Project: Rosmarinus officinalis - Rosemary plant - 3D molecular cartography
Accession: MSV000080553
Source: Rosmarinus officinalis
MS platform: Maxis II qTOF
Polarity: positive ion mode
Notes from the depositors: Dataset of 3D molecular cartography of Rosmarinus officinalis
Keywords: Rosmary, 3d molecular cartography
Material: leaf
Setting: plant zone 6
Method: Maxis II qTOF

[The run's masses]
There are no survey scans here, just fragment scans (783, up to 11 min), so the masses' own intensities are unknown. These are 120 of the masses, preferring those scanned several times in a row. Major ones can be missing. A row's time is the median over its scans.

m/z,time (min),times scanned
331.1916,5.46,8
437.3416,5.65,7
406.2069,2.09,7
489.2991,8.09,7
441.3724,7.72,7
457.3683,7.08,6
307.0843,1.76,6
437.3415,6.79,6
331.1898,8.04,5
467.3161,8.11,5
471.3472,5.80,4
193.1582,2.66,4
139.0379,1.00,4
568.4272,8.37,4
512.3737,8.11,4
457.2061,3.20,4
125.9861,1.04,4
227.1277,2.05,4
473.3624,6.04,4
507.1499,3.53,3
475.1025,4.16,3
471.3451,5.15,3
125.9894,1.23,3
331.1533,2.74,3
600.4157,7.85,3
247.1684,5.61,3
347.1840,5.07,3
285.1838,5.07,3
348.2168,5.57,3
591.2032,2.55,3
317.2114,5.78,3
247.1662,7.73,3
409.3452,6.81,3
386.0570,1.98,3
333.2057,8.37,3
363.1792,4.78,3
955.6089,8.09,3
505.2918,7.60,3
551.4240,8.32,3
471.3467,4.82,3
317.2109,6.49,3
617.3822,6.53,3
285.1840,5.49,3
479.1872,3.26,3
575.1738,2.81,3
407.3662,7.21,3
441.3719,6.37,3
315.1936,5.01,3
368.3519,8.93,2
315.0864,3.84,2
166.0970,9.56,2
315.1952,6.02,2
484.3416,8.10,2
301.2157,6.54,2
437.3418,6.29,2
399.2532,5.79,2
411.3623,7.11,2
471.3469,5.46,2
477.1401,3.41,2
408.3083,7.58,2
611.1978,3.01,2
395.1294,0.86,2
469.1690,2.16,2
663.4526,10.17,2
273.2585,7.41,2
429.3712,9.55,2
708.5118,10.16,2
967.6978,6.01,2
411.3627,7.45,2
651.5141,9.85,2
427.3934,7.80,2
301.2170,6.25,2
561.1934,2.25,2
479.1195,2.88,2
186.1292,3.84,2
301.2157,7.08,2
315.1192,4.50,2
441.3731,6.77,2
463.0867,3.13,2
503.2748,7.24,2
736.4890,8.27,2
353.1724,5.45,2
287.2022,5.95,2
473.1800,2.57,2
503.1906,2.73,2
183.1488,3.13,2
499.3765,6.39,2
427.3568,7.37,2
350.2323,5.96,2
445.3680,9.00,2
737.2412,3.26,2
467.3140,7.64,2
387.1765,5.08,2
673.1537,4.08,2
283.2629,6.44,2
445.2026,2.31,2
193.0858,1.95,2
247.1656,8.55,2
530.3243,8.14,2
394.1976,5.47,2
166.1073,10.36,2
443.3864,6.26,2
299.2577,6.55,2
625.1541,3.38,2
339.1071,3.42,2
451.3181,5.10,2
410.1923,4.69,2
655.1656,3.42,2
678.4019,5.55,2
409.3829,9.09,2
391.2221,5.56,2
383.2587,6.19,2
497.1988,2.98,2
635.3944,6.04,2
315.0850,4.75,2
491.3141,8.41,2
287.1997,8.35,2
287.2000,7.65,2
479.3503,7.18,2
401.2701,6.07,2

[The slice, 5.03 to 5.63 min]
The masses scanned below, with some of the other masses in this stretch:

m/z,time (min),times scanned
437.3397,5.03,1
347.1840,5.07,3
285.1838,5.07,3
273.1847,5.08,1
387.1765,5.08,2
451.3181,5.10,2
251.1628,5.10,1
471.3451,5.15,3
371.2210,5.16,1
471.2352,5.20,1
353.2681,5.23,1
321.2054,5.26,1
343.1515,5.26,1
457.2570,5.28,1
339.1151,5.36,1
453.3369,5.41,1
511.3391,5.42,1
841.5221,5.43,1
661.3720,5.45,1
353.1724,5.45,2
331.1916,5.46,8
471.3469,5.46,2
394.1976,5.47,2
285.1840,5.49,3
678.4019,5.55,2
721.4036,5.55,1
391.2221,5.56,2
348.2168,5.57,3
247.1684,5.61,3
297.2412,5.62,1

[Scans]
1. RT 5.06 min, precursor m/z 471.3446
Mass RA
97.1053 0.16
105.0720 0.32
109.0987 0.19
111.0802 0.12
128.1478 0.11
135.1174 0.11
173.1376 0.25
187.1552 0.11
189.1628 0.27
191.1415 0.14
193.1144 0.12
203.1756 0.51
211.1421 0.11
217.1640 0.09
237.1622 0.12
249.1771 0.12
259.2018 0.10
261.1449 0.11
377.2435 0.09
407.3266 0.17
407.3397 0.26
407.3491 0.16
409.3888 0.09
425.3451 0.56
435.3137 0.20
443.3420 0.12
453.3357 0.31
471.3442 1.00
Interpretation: Best ion formula, uncertain: C30H47O4+.

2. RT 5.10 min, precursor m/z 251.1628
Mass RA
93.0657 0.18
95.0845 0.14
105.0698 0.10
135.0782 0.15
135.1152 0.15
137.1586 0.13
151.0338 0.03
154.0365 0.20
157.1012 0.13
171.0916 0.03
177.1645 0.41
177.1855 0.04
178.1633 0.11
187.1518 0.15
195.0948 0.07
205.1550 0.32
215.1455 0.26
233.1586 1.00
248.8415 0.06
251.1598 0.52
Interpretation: Fragments with one fitting formula: 105.0698 C8H9+.

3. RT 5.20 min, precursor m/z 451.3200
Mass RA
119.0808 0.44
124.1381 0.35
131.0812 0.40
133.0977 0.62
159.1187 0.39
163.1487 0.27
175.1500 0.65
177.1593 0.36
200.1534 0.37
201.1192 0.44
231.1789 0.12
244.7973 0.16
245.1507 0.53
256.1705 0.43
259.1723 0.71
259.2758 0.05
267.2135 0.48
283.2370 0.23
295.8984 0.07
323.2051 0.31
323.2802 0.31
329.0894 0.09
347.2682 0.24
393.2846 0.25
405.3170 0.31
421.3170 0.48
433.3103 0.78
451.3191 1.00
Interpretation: The ion is C30H43O3+. This scan alone may not settle the call. Much of the strong signal is not assigned to this ion.

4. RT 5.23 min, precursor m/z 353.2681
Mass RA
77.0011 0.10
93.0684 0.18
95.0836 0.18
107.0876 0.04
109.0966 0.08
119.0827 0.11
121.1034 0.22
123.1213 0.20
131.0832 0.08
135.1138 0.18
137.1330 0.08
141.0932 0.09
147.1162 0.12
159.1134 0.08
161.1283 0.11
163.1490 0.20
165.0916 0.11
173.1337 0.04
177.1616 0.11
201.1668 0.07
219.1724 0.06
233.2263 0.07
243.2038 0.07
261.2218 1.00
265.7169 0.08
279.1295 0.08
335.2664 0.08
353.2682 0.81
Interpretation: A weak lead: MG 18:3, C21H36O4, [M+H]+.
Annotated peaks: m/z 137.1330 C10H17+; m/z 147.1162 C11H15+; m/z 163.1490 C12H19+; m/z 165.0916 C10H13O2+; m/z 233.2263 C17H29+; m/z 261.2218 C18H29O+ (C3H8O3 lost); m/z 353.2682 C21H37O4+ (precursor)

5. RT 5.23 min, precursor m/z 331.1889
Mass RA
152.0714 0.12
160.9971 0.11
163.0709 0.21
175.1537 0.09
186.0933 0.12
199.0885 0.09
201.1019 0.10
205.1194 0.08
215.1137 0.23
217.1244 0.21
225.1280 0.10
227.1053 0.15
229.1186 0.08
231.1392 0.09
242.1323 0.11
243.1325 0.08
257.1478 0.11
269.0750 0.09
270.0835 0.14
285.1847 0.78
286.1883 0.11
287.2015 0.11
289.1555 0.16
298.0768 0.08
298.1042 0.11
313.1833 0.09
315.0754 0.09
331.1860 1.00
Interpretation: Precursor loses CH2O2 to 285.1847. Fragments with one fitting formula: 152.0714 C8H10NO2+.

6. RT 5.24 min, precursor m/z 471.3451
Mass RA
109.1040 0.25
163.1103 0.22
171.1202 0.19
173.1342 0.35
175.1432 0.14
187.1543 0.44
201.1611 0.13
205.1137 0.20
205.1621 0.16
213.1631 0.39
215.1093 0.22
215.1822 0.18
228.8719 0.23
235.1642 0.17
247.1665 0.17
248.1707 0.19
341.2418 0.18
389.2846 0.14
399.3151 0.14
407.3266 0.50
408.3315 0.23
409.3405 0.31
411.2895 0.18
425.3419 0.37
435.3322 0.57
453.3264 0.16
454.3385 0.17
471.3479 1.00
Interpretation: The ion is C30H47O4+. Much of the strong signal is not assigned to this ion.

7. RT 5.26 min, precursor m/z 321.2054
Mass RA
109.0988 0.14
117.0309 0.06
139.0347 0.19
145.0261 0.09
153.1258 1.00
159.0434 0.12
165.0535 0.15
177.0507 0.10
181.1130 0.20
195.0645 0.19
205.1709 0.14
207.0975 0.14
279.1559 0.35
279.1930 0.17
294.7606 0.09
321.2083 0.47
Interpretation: Best ion formula, uncertain: C19H29O4+. This scan alone may not settle the call. Much of the strong signal is not assigned to this ion.

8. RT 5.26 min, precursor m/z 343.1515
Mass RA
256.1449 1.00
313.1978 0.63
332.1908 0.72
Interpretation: Best ion formula, uncertain: C18H24NaO5+.

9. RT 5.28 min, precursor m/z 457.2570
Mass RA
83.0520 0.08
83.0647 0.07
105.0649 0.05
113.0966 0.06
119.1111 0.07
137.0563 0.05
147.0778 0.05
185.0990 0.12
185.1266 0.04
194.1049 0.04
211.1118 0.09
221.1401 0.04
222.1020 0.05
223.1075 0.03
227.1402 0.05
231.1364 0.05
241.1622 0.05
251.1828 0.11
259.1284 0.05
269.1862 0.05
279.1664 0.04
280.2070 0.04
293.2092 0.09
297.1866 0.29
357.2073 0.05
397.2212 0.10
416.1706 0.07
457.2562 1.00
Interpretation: Fragments with one fitting formula: 113.0966 C7H13O+, 105.0649 C3H9N2O2+.

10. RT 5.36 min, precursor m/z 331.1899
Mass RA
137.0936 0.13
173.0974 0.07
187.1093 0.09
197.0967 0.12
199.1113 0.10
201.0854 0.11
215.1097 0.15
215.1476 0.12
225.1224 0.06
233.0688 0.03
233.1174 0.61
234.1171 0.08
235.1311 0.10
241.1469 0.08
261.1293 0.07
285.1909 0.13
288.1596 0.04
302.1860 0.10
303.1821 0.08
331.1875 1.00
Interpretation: Ion C20H27O4+, likely [M+H]+ of C20H26O4; structure open.

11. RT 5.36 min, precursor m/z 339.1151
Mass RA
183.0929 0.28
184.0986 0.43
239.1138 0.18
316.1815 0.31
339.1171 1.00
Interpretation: [M+H]+ of C19H18N2O2S; best candidate, uncertain: N-(4-anilinophenyl)-4-methylbenzenesulfonamide, Cc1ccc(S(=O)(=O)Nc2ccc(Nc3ccccc3)cc2)cc1.

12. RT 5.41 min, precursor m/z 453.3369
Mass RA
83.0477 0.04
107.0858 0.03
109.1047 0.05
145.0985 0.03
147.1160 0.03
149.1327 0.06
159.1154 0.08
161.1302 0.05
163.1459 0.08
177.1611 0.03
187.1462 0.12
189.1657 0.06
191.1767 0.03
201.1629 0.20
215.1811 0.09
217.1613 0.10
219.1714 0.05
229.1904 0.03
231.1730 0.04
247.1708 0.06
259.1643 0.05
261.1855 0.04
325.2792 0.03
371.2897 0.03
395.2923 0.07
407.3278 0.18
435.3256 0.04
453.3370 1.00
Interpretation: The ion is C30H45O3+. This scan alone may not settle the call.

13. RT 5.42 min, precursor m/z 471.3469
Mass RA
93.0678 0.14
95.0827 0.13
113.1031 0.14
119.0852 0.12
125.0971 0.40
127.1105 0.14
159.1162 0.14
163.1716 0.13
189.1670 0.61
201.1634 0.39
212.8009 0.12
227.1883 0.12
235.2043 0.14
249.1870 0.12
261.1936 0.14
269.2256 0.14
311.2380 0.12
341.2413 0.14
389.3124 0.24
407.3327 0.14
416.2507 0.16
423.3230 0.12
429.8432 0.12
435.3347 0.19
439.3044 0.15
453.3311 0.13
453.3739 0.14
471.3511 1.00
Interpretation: Precursor loses CH2O2 + H2O to 407.3327. Fragments with one fitting formula: 159.1162 C12H15+, 119.0852 C9H11+.

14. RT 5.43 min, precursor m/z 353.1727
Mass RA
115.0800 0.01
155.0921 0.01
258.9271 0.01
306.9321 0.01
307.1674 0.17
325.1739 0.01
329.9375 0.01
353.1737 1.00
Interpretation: Comes out with scan 10, and the two masses fit one molecule, C20H26O4, as [M+H]+ there and [M+Na]+ here. Tentatively Carnosol, CC(C)c1cc2c(c(O)c1O)C13CCCC(C)(C)C1CC2OC3=O or a related isomer (C20H26O4, [M+Na]+). Another ion of the same compound would help confirm this.
Annotated peaks: m/z 307.1674 C19H24NaO2+ (CH2O2 lost); m/z 353.1737 C20H26NaO4+ (precursor)

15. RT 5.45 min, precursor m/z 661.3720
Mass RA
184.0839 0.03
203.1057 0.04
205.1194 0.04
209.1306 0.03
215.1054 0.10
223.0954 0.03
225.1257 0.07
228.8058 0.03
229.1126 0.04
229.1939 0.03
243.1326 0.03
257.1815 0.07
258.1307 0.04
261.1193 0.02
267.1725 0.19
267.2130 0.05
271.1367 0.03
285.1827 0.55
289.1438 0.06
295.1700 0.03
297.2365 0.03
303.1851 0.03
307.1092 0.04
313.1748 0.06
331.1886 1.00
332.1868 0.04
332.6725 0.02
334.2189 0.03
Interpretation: Elutes with scan 14, and the two masses fit one molecule, C20H26O4, as [M+Na]+ there and [2M+H]+ here. The ion is then C40H53O8+.
Annotated peaks: m/z 203.1057 C13H15O2+; m/z 215.1054 C14H15O2+; m/z 225.1257 C16H17O+; m/z 267.1725 C19H23O+; m/z 285.1827 C19H25O2+; m/z 289.1438 C17H21O4+; m/z 307.1092 C23H15O+; m/z 331.1886 C20H27O4+

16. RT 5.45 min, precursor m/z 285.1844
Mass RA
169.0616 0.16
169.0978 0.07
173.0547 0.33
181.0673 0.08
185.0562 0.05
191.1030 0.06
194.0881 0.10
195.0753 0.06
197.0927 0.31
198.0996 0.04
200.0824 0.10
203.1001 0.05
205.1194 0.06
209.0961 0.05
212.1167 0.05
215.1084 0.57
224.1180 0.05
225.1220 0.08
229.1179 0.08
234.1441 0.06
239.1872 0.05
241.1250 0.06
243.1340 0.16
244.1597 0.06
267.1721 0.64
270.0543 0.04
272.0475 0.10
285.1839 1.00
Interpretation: The ion is C19H25O2+. This scan alone may not settle the call.

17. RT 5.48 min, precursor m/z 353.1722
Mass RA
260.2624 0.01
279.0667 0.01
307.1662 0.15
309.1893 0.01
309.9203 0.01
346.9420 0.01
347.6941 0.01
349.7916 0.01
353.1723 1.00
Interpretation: Comes out with scan 10, and the two masses fit one molecule, C20H26O4, as [M+H]+ there and [M+Na]+ here. So this ion is probably C20H26NaO4+.
Annotated peaks: m/z 307.1662 C19H24NaO2+ (CH2O2 lost); m/z 353.1723 C20H26NaO4+ (precursor)

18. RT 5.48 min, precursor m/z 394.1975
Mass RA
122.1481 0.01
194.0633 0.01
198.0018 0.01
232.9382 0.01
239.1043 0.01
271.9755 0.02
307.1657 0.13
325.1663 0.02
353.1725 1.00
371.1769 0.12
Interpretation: Candidate ion formulas, none certain: C19H28N3O6+ 0.12.

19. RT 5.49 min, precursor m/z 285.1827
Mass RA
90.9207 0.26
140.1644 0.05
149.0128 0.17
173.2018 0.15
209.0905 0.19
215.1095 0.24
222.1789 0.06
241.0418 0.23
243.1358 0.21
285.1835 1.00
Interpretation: Best ion formula, uncertain: C19H25O2+. This scan alone may not settle the call.

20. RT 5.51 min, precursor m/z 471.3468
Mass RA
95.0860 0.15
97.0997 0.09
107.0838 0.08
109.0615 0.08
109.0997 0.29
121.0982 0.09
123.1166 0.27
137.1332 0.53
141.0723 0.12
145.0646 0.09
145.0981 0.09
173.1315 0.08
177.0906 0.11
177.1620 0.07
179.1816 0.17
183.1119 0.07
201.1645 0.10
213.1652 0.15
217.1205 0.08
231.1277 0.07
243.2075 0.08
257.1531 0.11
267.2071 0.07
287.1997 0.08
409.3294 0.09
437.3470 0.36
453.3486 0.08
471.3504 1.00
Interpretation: Fragments with one fitting formula: 137.1332 C10H17+, 123.1166 C9H15+, 95.0860 C7H11+.

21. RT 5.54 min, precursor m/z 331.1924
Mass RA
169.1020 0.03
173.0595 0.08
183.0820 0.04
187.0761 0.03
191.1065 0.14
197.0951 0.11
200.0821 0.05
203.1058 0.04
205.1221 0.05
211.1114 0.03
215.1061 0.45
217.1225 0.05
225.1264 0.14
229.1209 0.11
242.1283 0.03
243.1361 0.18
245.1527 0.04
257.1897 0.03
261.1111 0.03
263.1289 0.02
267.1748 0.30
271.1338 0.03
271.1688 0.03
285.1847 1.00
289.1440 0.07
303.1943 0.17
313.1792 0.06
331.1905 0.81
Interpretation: Comes out with scan 14, and the two masses fit one molecule, C20H26O4, as [M+Na]+ there and [M+H]+ here. Neutral formula C20H26O4 ([M+H]+); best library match carnosol, SMILES CC(C)c1cc2c(c(O)c1O)C13CCCC(C)(C)C1CC2OC3=O.
Annotated peaks: m/z 169.1020 C13H13+; m/z 173.0595 C11H9O2+; m/z 187.0761 C12H11O2+; m/z 191.1065 C12H15O2+; m/z 197.0951 C14H13O+; m/z 203.1058 C13H15O2+; m/z 205.1221 C13H17O2+; m/z 211.1114 C15H15O+; m/z 215.1061 C14H15O2+; m/z 217.1225 C14H17O2+; m/z 225.1264 C16H17O+; m/z 229.1209 C15H17O2+; m/z 243.1361 C16H19O2+ (C4H8O2 lost); m/z 245.1527 C16H21O2+ (C4H6O2 lost); m/z 257.1897 C18H25O+ (C2H2O3 lost); m/z 261.1111 C15H17O4+ (C5H10 lost); m/z 263.1289 C15H19O4+ (C5H8 lost); m/z 267.1748 C19H23O+ (CH2O2 + H2O lost); m/z 271.1338 C17H19O3+ (C3H8O lost); m/z 271.1688 C18H23O2+ (C2H4O2 lost); m/z 285.1847 C19H25O2+ (CH2O2 lost); m/z 289.1440 C17H21O4+ (C3H6 lost); m/z 303.1943 C19H27O3+ (CO lost); m/z 313.1792 C20H25O3+ (H2O lost); m/z 331.1905 C20H27O4+ (precursor)

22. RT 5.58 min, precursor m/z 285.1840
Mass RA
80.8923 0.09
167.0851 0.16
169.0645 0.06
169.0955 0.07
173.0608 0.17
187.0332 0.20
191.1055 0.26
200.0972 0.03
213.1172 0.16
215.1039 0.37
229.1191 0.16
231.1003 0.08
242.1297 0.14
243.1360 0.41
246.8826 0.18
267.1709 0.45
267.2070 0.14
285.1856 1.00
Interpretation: The ion is C19H25O2+. This scan alone may not settle the call.

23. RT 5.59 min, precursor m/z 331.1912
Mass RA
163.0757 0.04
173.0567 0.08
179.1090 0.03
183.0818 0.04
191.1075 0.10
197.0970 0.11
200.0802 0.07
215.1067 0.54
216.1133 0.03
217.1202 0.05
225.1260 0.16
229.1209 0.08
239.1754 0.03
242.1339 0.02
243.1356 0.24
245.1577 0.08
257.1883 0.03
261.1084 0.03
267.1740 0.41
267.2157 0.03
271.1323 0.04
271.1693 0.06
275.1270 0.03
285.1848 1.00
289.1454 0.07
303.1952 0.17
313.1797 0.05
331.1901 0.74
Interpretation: Appears at about the same time as scan 14, and the two masses fit one molecule, C20H26O4, as [M+Na]+ there and [M+H]+ here. Neutral formula C20H26O4 ([M+H]+); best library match carnosol, SMILES CC(C)c1cc2c(c(O)c1O)C13CCCC(C)(C)C1CC2OC3=O.
Annotated peaks: m/z 163.0757 C10H11O2+; m/z 191.1075 C12H15O2+; m/z 197.0970 C14H13O+; m/z 215.1067 C14H15O2+; m/z 225.1260 C16H17O+; m/z 229.1209 C15H17O2+; m/z 257.1883 C18H25O+ (C2H2O3 lost); m/z 267.1740 C19H23O+ (CH2O2 + H2O lost); m/z 271.1323 C17H19O3+ (C3H8O lost); m/z 271.1693 C18H23O2+ (C2H4O2 lost); m/z 275.1270 C16H19O4+ (C4H8 lost); m/z 285.1848 C19H25O2+ (CH2O2 lost); m/z 303.1952 C19H27O3+ (CO lost); m/z 313.1797 C20H25O3+ (H2O lost); m/z 331.1901 C20H27O4+ (precursor)

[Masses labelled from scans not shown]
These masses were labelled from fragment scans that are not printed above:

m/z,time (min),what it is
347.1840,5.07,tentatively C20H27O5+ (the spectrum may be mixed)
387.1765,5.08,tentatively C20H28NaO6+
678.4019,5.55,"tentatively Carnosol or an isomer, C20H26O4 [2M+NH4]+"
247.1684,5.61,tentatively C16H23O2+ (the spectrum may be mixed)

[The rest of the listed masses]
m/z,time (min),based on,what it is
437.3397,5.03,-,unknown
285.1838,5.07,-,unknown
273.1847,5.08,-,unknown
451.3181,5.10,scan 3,probably C30H43O3+ (the spectrum may be mixed)
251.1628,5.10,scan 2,unknown
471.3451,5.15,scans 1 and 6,tentatively C30H47O4+
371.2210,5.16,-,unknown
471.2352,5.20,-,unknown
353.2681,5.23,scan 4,"tentatively MG 18:3, C21H36O4 [M+H]+"
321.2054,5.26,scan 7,tentatively C19H29O4+ (the spectrum may be mixed)
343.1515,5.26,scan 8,tentatively C18H24NaO5+
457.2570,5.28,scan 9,unknown
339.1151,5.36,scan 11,"tentatively N-(4-anilinophenyl)-4-methylbenzenesulfonamide, C19H18N2O2S [M+H]+"
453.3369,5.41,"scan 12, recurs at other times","probably C30H45O3+ (perhaps background, or a peak's tail)"
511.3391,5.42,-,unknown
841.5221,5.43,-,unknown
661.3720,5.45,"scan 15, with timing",probably [2M+H]+ of the molecule that gives 331.1916 (putatively carnosol)
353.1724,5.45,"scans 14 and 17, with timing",probably [M+Na]+ of the molecule that gives 331.1916 (putatively carnosol)
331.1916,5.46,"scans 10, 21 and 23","putatively carnosol, C20H26O4 [M+H]+"
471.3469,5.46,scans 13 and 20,unknown
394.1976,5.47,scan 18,unknown
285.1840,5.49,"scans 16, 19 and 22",probably C19H25O2+
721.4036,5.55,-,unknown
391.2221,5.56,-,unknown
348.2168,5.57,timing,probably [M+NH4]+ of the molecule that gives 678.4019 (tentatively Carnosol or an isomer)
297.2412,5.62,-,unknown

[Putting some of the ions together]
- At 5.46 min, 3 masses probably come from one molecule, putatively carnosol (C20H26O4): 331.1916 [M+H]+, 353.1724 [M+Na]+ and 661.3720 [2M+H]+.
- At 5.55 min, 2 masses probably come from one molecule, tentatively Carnosol or an isomer (C20H26O4): 678.4019 [2M+NH4]+ and 348.2168 [M+NH4]+.